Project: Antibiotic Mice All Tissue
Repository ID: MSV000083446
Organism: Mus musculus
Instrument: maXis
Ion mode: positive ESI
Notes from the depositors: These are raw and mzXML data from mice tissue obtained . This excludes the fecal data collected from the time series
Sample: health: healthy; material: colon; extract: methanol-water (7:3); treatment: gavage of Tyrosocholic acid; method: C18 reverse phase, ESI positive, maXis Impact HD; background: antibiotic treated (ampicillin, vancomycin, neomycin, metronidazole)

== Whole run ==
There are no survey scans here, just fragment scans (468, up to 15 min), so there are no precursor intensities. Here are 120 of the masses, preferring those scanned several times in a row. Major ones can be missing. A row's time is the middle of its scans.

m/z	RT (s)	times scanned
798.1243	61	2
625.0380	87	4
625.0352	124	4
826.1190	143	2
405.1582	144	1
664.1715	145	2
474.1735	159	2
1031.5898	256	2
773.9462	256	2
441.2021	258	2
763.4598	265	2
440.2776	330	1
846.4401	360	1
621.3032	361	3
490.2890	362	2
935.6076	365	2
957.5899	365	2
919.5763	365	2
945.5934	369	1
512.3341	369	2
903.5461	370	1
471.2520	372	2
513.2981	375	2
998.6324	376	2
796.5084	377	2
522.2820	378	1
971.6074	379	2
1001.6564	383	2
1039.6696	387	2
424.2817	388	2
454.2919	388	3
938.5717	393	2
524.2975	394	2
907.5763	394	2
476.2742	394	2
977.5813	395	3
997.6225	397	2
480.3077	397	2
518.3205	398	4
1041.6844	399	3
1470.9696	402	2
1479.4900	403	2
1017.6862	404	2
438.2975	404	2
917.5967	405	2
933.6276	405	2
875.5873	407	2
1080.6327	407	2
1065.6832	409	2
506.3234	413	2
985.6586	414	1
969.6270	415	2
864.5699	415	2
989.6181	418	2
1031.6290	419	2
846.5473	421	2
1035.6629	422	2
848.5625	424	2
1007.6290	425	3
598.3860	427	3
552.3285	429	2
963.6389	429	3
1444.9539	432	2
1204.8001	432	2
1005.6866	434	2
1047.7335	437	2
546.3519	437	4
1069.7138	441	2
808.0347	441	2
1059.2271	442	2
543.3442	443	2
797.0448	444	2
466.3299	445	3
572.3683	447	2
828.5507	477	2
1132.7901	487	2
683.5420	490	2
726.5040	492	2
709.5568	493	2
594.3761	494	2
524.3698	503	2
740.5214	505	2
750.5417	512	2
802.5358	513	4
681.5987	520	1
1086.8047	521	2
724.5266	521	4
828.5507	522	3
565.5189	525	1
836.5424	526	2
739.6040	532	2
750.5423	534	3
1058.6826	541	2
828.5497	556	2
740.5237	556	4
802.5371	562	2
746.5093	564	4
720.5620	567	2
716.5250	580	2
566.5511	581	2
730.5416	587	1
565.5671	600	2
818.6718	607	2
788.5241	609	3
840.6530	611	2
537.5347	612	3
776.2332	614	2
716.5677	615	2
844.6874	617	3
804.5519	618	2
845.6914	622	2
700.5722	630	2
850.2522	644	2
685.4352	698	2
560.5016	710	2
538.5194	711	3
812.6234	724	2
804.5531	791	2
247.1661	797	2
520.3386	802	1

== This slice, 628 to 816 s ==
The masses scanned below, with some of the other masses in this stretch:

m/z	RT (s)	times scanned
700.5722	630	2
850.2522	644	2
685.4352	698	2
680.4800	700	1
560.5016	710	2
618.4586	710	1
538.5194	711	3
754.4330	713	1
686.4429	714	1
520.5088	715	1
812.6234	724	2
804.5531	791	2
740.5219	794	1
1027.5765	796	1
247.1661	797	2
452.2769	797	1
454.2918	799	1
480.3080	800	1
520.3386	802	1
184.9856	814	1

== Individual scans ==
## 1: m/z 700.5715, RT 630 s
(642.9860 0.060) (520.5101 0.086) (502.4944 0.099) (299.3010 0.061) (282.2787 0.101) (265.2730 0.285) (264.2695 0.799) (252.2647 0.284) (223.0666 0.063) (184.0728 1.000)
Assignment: The fragments point to hexosylceramide: HexCer 18:1;O2/16:0, C40H77NO8, [M+H]+.
Fragment ions: 264.2695: C18H34N+; 282.2787: C18H36NO+; 520.5101: C34H66NO2+

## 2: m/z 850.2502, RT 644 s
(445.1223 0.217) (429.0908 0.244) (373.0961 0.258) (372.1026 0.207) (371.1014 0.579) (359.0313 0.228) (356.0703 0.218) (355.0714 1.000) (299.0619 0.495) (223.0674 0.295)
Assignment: Reads as siloxane background ion.

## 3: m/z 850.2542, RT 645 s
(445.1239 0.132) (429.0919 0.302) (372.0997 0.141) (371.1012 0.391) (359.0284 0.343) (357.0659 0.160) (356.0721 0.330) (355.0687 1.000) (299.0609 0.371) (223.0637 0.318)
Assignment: Reads as siloxane background ion.

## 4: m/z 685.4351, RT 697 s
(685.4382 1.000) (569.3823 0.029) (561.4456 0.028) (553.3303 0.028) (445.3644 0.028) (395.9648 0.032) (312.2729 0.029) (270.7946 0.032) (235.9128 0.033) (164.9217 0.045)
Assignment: Best ion formula, uncertain: C42H63NaO4P+. Another ion of the same compound would help confirm this.

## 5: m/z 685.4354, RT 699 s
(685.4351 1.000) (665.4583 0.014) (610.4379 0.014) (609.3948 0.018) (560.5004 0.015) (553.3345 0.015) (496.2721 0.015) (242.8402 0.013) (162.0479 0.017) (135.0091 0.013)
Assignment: Best ion formula, uncertain: C42H63NaO4P+. Another ion of the same compound would help confirm this.

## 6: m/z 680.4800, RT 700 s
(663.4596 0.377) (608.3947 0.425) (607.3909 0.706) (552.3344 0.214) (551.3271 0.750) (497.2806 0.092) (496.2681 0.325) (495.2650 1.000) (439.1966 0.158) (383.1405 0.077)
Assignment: Likely Tris(2,4-di-tert-butylphenyl)phosphate, CC(C)(C)c1ccc(OP(=O)(Oc2ccc(C(C)(C)C)cc2C(C)(C)C)Oc2ccc(C(C)(C)C)cc2C(C)(C)C)c(C(C)(C)C)c1 (C42H63O4P, [M+NH4]+).
Possible structures for C42H63O4P [M+NH4]+ (probability): Tris(2,4-di-tert-butylphenyl)phosphate, CC(C)(C)c1ccc(OP(=O)(Oc2ccc(C(C)(C)C)cc2C(C)(C)C)Oc2ccc(C(C)(C)C)cc2C(C)(C)C)c(C(C)(C)C)c1 (0.80); not listed (0.20)
Fragment ions: 383.1405: C22H24O4P+; 495.2650: C30H40O4P+; 497.2806: C30H42O4P+; 551.3271: C34H48O4P+; 552.3344: C34H49O4P+•; 607.3909: C38H56O4P+ loss of C4H11N

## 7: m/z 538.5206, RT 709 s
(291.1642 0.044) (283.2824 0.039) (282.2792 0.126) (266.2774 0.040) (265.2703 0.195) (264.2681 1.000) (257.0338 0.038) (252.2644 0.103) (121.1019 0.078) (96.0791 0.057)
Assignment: ceramide; Cer 18:1;O2/16:0; C34H67NO3; [M+H]+.
Fragment ions: 121.1019: C9H13+; 264.2681: C18H34N+; 282.2792: C18H36NO+

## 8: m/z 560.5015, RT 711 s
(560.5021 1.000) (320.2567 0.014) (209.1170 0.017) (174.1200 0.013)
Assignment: Appears at about the same time as scan 7, and together they fit one molecule, C34H67NO3, as [M+H]+ there and [M+Na]+ here. The ion is then C34H67NNaO3+.

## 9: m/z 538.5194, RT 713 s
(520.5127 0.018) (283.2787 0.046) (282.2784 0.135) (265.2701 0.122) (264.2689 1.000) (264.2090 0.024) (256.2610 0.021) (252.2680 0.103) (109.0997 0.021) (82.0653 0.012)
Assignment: Lipid: Cer 18:1;O2/16:0 (C34H67NO3, [M+H]+).
Fragment ions: 252.2680: C17H34N+; 264.2689: C18H34N+; 282.2784: C18H36NO+

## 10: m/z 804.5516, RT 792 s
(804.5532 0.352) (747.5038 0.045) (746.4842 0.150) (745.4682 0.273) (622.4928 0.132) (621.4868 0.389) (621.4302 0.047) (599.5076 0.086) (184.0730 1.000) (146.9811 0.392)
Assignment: Ion formula C44H80NNaO8P+; adduct and structure open.
Fragment ions: 146.9811: C2H5NaO4P+; 621.4302: C36H62O6P+; 746.4842: C41H72NaO8P+•; 804.5532: C44H80NNaO8P+ (precursor)

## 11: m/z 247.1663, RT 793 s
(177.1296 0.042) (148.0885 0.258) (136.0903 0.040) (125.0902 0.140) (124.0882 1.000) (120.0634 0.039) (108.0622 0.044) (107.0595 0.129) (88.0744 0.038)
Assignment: Ion formula C12H19N6+; adduct and structure open. This scan alone may not settle the call.

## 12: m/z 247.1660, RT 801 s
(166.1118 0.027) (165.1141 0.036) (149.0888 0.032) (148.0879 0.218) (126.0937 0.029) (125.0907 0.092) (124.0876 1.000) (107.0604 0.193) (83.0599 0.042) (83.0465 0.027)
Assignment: Best ion formula, uncertain: C12H19N6+.
Fragment ions: 83.0599: C4H7N2+; 107.0604: C6H7N2+; 124.0876: C6H10N3+; 148.0879: C8H10N3+ loss of C4H9N3

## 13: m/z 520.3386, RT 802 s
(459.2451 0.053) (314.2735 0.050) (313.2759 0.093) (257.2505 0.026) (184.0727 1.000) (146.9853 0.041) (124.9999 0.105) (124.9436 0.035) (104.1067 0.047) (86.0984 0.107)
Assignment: Likely the lipid LPC 18:2 (C26H50NO7P, [M+H]+).
Fragment ions: 104.1067: C5H14NO+; 124.9999: C2H6O4P+

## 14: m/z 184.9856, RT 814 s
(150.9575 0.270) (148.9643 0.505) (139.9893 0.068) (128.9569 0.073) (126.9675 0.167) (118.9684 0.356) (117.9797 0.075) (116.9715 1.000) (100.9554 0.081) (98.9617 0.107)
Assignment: Reads as inorganic or metal-containing ion.

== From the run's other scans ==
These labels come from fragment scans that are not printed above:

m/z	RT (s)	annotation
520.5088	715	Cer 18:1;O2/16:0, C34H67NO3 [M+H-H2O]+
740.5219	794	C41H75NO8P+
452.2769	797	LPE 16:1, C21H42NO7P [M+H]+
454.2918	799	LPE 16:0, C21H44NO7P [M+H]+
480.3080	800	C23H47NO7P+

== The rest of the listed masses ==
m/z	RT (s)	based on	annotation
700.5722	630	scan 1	HexCer 18:1;O2/16:0, C40H77NO8 [M+H]+
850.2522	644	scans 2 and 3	probably a siloxane background ion
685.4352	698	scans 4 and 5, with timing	probably [M+Na]+ of the molecule that gives 680.4800 (likely Tris(2,4-di-tert-butylphenyl)phosphate), usually a lab contaminant
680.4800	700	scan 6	likely Tris(2,4-di-tert-butylphenyl)phosphate, C42H63O4P [M+NH4]+, usually a lab contaminant
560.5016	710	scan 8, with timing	probably [M+Na]+ of the molecule that gives 538.5194 (Cer 18:1;O2/16:0)
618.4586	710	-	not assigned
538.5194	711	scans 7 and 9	Cer 18:1;O2/16:0, C34H67NO3 [M+H]+
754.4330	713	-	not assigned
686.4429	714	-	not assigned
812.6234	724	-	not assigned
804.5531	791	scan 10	C44H80NNaO8P+
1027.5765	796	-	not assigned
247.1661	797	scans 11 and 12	probably C12H19N6+
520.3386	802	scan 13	likely LPC 18:2, C26H50NO7P [M+H]+
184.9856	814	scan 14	probably an inorganic or metal-containing ion

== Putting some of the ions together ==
- At 700 s, 2 masses probably come from one molecule, likely Tris(2,4-di-tert-butylphenyl)phosphate (C42H63O4P), usually a lab contaminant: 680.4800 [M+NH4]+ and 685.4352 [M+Na]+.
- At 711 s, 2 masses probably come from one molecule, Cer 18:1;O2/16:0 (C34H67NO3): 538.5194 [M+H]+ and 560.5016 [M+Na]+.